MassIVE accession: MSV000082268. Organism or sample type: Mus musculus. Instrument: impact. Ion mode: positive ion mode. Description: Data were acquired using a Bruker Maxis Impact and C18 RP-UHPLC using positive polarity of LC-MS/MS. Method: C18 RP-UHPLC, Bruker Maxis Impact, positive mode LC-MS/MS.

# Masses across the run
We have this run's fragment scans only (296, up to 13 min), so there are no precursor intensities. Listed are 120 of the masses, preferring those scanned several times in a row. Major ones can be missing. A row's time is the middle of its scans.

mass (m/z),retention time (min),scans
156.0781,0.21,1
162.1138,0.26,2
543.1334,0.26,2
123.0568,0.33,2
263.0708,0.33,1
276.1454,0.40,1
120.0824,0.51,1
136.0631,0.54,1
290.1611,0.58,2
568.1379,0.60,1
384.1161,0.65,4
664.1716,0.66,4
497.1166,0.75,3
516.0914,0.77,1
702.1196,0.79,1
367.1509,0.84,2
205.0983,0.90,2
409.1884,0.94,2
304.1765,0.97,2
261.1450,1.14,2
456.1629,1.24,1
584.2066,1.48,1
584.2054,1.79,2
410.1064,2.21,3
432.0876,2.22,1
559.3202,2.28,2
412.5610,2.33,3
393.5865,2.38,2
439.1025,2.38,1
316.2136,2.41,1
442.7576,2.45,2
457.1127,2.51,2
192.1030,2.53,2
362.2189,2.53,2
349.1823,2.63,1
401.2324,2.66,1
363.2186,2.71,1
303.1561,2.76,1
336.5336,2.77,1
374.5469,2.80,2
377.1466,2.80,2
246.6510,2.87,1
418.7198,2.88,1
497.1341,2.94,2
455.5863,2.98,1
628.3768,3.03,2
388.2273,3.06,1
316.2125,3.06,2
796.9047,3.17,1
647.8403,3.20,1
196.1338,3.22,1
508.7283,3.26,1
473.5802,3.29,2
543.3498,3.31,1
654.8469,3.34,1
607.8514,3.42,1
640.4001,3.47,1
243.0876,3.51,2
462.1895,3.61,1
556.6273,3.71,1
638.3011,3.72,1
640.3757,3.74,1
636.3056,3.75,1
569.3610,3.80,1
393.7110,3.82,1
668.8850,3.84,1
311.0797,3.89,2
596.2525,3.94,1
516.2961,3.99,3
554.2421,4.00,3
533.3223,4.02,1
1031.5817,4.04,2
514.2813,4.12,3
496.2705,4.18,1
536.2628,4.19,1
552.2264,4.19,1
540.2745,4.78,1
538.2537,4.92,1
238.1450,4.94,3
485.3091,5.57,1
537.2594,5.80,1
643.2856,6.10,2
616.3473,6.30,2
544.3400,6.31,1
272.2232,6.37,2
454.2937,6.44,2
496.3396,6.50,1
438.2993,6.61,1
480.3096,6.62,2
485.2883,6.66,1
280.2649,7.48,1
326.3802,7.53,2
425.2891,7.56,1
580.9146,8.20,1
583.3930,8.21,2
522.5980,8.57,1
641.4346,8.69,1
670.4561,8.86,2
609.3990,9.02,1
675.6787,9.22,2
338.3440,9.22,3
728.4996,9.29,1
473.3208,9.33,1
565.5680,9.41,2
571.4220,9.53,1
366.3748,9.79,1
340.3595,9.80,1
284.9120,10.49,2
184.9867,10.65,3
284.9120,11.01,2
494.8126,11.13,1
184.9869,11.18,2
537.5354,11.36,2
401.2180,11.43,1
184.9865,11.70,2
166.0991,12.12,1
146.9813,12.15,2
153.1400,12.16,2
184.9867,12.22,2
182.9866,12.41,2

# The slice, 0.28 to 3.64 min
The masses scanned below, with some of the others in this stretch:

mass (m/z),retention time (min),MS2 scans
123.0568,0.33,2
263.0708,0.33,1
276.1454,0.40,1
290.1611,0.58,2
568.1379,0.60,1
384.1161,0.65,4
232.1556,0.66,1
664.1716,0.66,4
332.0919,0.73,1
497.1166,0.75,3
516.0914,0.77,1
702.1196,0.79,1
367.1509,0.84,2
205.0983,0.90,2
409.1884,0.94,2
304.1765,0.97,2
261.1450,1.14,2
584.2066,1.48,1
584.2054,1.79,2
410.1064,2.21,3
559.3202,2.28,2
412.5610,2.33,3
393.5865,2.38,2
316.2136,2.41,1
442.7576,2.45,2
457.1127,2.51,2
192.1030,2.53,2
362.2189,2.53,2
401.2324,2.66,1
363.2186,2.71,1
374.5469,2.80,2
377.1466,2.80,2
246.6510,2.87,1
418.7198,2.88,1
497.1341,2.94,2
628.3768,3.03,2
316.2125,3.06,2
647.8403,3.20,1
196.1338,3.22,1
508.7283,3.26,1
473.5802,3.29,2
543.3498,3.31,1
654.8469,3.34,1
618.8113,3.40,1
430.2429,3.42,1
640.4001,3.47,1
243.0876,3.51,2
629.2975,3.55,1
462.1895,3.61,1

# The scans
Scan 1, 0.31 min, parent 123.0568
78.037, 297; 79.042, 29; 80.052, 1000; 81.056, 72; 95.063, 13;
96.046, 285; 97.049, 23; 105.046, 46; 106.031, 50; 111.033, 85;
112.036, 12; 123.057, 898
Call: Best ion formula, uncertain: C6H7N2O+. A better scan would help confirm this. Much of the strong signal is not assigned to this ion.

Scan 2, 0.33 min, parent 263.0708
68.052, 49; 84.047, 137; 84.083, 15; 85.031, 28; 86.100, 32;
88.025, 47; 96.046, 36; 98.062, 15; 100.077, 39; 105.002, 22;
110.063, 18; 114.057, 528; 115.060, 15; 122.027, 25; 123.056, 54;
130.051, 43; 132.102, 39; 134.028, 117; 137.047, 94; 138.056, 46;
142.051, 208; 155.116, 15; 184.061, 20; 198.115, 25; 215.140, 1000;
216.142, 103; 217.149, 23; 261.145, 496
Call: Ion C9H15N2O5S+, likely [M+H]+ of C9H14N2O5S; structure open. Much of the strong signal is not assigned to this ion.

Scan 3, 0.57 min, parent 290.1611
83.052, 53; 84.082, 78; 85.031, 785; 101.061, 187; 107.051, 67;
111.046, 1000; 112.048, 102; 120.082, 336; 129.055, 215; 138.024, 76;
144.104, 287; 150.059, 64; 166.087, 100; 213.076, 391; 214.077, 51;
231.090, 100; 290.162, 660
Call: Probably CAR 6:1;O2, C13H23NO6, as [M+H]+.
Peaks:
290.162: C13H24NO6+ (precursor)
231.090: C10H15O6+ (C3H9N lost)
213.076: C10H13O5+
144.104: C7H14NO2+ (C6H10O4 lost)
129.055: C6H9O3+ (C7H15NO3 lost)
120.082: C8H10N+
111.046: C6H7O2+ (C7H17NO4 lost)
107.051: C7H7O+
101.061: C5H9O2+ (C8H15NO4 lost)
84.082: C5H10N+

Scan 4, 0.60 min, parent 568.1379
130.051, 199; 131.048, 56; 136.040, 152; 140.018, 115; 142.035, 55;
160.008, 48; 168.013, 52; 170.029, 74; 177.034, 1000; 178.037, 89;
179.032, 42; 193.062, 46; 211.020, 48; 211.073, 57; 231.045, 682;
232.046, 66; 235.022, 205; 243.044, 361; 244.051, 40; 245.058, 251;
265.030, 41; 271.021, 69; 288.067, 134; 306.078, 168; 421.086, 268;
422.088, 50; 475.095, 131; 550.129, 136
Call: Formula candidates: C28H27NO10P+ 0.82; C30H22N3O9+ 0.12. The first would be C28H26NO10P as [M+H]+. If C28H27NO10P+: fragment formulas: 550.129 C28H25NO9P+, 475.095 C26H20O7P+, 421.086 C23H18O6P+, 271.021 C7H12O9P+, 245.058 C10H14O5P+, 235.022 C4H12O9P+, 211.073 C7H16O5P+, 193.062 C7H14O4P+, 142.035 C2H8NO6+, 140.018 C2H6NO6+, 136.040 C7H6NO2+, 131.048 C9H7O+, 130.051 C5H8NO3+. Mass differences fit H2O to 550.129.

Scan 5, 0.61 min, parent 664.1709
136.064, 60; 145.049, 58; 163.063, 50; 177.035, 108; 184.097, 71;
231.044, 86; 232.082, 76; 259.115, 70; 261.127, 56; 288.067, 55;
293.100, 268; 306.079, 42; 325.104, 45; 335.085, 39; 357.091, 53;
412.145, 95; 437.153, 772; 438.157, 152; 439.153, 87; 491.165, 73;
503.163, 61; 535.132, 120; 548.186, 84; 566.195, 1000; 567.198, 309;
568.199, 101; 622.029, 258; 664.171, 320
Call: Mass differences fit H3PO4 to 566.195, C5H7NO3 to 535.132.

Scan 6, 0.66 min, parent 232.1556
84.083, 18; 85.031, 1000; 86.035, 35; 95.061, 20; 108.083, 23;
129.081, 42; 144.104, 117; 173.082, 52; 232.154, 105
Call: The ion is C11H22NO4+. Much of the strong signal is not assigned to this ion.

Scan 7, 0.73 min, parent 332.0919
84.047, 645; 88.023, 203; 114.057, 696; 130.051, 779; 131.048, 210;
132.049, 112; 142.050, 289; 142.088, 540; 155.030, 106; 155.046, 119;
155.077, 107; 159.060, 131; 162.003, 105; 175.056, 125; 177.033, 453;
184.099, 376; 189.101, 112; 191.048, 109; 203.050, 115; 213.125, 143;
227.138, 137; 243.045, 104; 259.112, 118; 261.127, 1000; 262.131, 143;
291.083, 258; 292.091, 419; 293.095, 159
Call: Best ion formula, uncertain: C12H18N3O6S+. A better scan would help confirm this.
Peaks:
243.045: C9H11N2O4S+ (C3H7NO2 lost)
213.125: C10H17N2O3+ (C2HNO3S lost)
203.050: C7H11N2O3S+ (C5H7NO3 lost)
184.099: C9H14NO3+ (C3H4N2O3S lost)
177.033: C5H9N2O3S+ (C7H9NO3 lost)
175.056: C6H11N2O2S+ (C6H7NO4 lost)
159.060: C6H11N2OS+ (C6H7NO5 lost)
155.046: C6H7N2O3+ (C6H11NO3S lost)
142.088: C7H12NO2+ (C5H6N2O4S lost)
142.050: C6H8NO3+ (C6H10N2O3S lost)
132.049: C5H10NOS+
130.051: C5H8NO3+
114.057: C5H8NO2+
88.023: C3H6NS+

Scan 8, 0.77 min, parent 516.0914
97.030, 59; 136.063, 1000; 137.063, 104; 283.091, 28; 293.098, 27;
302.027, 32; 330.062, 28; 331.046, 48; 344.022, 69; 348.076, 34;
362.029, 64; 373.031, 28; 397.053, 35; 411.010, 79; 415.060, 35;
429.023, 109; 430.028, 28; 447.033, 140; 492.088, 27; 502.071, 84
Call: Ion C14H24N5O12P2+, likely [M+H]+ of C14H23N5O12P2; structure open.
Chance of each structure for C14H23N5O12P2 [M+H]+:
CC(O)C(O)COP(=O)(O)OP(=O)(O)OCC1OC(n2cnc3c(N)ncnc32)C(O)C1O 0.50
something else 0.50
Peaks:
502.071: C13H22N5O12P2+ (CH2 lost)
447.033: C10H17N4O12P2+ (C4H7N lost)
429.023: C10H15N4O11P2+ (C4H9NO lost)
411.010: C10H13N4O10P2+ (C4H11NO2 lost)
97.030: C5H5O2+

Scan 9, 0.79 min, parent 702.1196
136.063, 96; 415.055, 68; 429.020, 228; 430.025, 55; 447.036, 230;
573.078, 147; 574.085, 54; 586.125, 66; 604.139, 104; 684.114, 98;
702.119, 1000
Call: Mass differences fit H2O to 684.114, H3PO4 to 604.139, C5H7NO3 to 573.078.

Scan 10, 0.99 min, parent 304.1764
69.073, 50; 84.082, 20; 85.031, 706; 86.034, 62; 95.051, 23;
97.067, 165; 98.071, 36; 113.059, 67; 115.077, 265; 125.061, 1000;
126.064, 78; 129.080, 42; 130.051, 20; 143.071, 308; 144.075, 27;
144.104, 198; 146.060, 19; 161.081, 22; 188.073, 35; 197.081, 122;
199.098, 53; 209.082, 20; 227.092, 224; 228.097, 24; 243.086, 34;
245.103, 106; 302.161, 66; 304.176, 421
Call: Probably CAR 7:1;O2, C14H25NO6, as [M+H]+.
Peaks:
304.176: C14H26NO6+ (precursor)
245.103: C11H17O6+ (C3H9N lost)
227.092: C11H15O5+
199.098: C10H15O4+ (C4H11NO2 lost)
144.104: C7H14NO2+ (C7H12O4 lost)
143.071: C7H11O3+ (C7H15NO3 lost)
125.061: C7H9O2+ (C7H17NO4 lost)
115.077: C6H11O2+ (C8H15NO4 lost)
113.059: C6H9O2+ (C8H17NO4 lost)
97.067: C6H9O+

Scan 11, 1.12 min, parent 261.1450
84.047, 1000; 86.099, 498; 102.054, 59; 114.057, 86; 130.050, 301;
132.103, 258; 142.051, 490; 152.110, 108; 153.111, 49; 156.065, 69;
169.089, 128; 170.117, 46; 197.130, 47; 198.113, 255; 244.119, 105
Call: The ion is C11H21N2O5+. Likely class: Carboxylic acids and derivatives.
Peaks:
244.119: C11H18NO5+ (NH3 lost)
198.113: C10H16NO3+ (CH5NO2 lost)
197.130: C10H17N2O2+ (CH2O2 + H2O lost)
170.117: C9H16NO2+ (C2H5NO3 lost)
169.089: C9H13O3+ (C2H8N2O2 lost)
156.065: C7H10NO3+ (C4H11NO2 lost)
152.110: C9H14NO+ (C2H7NO4 lost)
142.051: C6H8NO3+ (C5H13NO2 lost)
132.103: C6H14NO2+ (C5H7NO3 lost)
130.050: C5H8NO3+ (C6H13NO2 lost)
114.057: C5H8NO2+ (C6H13NO3 lost)
102.054: C4H8NO2+ (C7H13NO3 lost)

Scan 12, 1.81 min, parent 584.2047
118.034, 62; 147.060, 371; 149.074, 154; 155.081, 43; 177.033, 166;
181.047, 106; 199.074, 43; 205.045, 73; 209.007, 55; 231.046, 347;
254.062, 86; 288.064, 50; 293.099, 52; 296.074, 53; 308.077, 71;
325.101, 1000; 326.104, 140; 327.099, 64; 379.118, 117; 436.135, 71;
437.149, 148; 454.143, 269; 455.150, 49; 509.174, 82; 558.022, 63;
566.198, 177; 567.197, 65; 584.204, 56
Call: Best ion formula, uncertain: C21H38N5O10S2+.
Peaks:
584.204: C21H38N5O10S2+ (precursor)
566.198: C21H36N5O9S2+ (H2O lost)
509.174: C19H33N4O8S2+ (C2H5NO2 lost)
149.074: C5H13N2OS+
147.060: C5H11N2OS+
118.034: C4H8NOS+

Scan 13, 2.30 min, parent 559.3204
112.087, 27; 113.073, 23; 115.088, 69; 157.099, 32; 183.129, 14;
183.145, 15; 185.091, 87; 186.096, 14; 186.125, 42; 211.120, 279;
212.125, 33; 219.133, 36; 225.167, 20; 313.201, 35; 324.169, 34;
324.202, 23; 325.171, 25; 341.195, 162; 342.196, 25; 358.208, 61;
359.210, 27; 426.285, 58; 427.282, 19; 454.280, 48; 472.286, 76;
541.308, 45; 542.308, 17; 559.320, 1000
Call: Ion C23H43N8O8+, likely [M+H]+ of C23H42N8O8; structure open.
Peaks:
559.320: C23H43N8O8+ (precursor)
541.308: C23H41N8O7+ (H2O lost)
472.286: C20H38N7O6+ (C3H5NO2 lost)
454.280: C20H36N7O5+ (C3H7NO3 lost)
325.171: C11H25N4O7+
186.125: C8H16N3O2+
157.099: C7H13N2O2+
115.088: C5H11N2O+
113.073: C5H9N2O+
112.087: C5H10N3+

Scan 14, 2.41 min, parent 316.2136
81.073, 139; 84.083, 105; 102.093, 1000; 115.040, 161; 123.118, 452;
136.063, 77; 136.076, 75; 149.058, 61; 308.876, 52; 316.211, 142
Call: Ion C16H30NO5+, likely [M+H]+ of C16H29NO5; structure open. Likely class: Fatty Acyls.
Chance of each structure for C16H29NO5 [M+H]+:
COC(=O)CCC(=O)OCCN1C(C)(C)CC(O)CC1(C)C 0.11
CC1(C)CC(OC(=O)CCCC(=O)O)CC(C)(C)N1CCO (in silico) 0.03
COC(=O)CCC(=O)OC1CC(C)(C)N(CCO)C(C)(C)C1 (in silico) 0.03
something else 0.83
Peaks:
316.211: C16H30NO5+ (precursor)
136.076: C8H10NO+
136.063: C4H10NO4+ (C12H20O lost)
123.118: C9H15+ (C7H15NO5 lost)
115.040: C5H7O3+
102.093: C5H12NO+

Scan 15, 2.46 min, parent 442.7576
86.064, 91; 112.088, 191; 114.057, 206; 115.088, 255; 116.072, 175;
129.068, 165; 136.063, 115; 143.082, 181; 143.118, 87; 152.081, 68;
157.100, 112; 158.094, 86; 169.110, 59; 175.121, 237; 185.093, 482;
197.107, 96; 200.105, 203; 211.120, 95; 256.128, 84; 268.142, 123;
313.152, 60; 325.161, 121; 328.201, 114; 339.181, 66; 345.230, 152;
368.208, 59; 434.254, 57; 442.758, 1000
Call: By mass alone: 116.072 C5H10NO2+, 115.088 C5H11N2O+, 114.057 C5H8NO2+.

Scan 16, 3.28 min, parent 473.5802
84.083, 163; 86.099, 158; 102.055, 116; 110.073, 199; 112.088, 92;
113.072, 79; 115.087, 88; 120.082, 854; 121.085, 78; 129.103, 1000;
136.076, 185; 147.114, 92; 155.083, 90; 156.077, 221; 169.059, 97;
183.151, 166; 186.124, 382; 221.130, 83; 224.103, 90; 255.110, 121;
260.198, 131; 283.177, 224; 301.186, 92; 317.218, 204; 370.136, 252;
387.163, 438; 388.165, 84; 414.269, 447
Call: By mass alone: 115.087 C5H11N2O+, 102.055 C4H8NO2+, 84.083 C5H10N+.

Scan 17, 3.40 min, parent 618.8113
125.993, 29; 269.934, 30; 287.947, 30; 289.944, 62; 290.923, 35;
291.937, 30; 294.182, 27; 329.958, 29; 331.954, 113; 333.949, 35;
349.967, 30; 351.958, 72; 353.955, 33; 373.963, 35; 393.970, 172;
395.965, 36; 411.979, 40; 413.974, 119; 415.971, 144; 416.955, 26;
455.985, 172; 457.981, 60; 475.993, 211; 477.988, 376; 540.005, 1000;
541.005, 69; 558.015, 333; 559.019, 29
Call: Likely inorganic or metal-containing ion.

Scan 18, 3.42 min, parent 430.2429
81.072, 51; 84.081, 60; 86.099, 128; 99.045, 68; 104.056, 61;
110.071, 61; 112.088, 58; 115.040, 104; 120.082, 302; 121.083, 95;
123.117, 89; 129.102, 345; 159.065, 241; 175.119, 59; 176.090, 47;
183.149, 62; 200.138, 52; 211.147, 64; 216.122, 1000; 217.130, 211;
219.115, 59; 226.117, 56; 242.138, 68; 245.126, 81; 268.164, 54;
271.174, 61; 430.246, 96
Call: [M+H]+ of C21H35NO8, probably COC(=O)CCC(=O)OCCN1C(C)(C)CC(OC(=O)CCC(=O)OC)CC1(C)C. A better scan would help confirm this.
Chance of each structure for C21H35NO8 [M+H]+:
COC(=O)CCC(=O)OCCN1C(C)(C)CC(OC(=O)CCC(=O)OC)CC1(C)C 0.73
something else 0.27
Peaks:
430.246: C21H36NO8+ (precursor)
242.138: C12H20NO4+ (C9H16O4 lost)
216.122: C10H18NO4+
211.147: C16H19+
159.065: C7H11O4+
123.117: C9H15+
120.082: C8H10N+
115.040: C5H7O3+
99.045: C5H7O2+
86.099: C5H12N+
84.081: C5H10N+ tetrahydropyridinium (piperidine type)
81.072: C6H9+

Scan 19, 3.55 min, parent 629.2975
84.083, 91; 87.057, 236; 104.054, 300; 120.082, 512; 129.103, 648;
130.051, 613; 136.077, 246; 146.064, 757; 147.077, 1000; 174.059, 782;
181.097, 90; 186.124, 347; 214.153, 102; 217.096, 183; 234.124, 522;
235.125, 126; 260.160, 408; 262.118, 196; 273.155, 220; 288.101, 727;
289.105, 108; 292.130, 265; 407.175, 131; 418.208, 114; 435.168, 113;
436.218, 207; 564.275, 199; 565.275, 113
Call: By mass alone: 87.057 C3H7N2O+.

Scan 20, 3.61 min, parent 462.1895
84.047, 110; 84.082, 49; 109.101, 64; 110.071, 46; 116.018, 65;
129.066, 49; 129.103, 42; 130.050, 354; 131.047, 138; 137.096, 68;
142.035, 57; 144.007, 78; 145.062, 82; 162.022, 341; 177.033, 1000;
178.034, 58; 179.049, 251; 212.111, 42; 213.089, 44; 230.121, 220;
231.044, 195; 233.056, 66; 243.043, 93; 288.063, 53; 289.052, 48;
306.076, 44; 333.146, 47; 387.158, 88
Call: Ion C19H32N3O8S+, likely [M+H]+ of C19H31N3O8S; structure open. Likely class: Carboxylic acids and derivatives.
Peaks:
387.158: C17H27N2O6S+ (C2H5NO2 lost)
306.076: C10H16N3O6S+ (C9H16O2 lost)
289.052: C10H13N2O6S+ (C9H19NO2 lost)
233.056: C11H9N2O4+
213.089: C9H13N2O4+
212.111: C11H18NOS+
162.022: C5H8NO3S+
145.062: C5H9N2O3+
142.035: C2H8NO6+
137.096: C9H13O+
131.047: C4H7N2O3+
130.050: C5H8NO3+
129.103: C6H13N2O+
129.066: C5H9N2O2+
116.018: C4H6NOS+
110.071: C5H8N3+
109.101: C8H13+
84.082: C5H10N+

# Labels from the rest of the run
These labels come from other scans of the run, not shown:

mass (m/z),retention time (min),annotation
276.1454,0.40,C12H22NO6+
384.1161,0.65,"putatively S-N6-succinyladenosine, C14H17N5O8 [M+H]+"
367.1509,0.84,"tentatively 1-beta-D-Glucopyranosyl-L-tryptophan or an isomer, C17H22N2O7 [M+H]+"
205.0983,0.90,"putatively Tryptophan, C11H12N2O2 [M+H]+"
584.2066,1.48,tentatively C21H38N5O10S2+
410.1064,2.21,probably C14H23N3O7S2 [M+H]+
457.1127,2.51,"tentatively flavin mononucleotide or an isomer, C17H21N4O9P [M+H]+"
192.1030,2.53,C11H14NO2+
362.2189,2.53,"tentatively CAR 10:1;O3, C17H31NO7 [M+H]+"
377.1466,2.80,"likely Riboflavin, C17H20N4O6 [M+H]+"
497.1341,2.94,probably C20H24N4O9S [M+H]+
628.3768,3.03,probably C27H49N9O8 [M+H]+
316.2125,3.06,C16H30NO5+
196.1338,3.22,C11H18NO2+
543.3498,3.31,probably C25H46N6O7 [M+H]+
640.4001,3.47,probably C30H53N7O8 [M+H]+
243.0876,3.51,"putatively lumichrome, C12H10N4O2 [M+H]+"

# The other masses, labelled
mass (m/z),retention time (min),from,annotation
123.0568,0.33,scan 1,tentatively C6H7N2O+ (the spectrum may be mixed)
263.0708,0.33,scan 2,probably C9H14N2O5S [M+H]+ (the spectrum may be mixed)
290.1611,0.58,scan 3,"likely CAR 6:1;O2, C13H23NO6 [M+H]+"
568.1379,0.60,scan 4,not assigned
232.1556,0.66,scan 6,probably C11H22NO4+ (the spectrum may be mixed)
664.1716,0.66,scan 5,not assigned
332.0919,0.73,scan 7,tentatively C12H18N3O6S+
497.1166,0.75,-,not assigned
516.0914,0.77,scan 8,probably C14H23N5O12P2 [M+H]+
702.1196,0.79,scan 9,not assigned
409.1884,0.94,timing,probably [2M+H]+ of the molecule that gives 205.0983 (putatively Tryptophan)
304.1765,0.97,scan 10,"likely CAR 7:1;O2, C14H25NO6 [M+H]+"
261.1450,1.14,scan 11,C11H21N2O5+
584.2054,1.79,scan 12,tentatively C21H38N5O10S2+
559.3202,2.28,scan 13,probably C23H42N8O8 [M+H]+
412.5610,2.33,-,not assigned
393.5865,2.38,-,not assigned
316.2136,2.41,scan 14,probably C16H29NO5 [M+H]+
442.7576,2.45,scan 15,not assigned
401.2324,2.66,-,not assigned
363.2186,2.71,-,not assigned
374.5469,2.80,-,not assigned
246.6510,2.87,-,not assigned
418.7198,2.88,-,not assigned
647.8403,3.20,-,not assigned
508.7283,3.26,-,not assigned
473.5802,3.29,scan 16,not assigned
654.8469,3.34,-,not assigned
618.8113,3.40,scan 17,probably an inorganic or metal-containing ion
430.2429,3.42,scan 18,"likely COC(=O)CCC(=O)OCCN1C(C)(C)CC(OC(=O)CCC(=O)OC)CC1(C)C, C21H35NO8 [M+H]+, usually a lab contaminant"
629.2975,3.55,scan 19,not assigned
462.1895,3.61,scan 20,probably C19H31N3O8S [M+H]+

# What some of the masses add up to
- At 0.90 min, 2 masses probably come from one molecule, putatively Tryptophan (C11H12N2O2): 205.0983 [M+H]+ and 409.1884 [2M+H]+.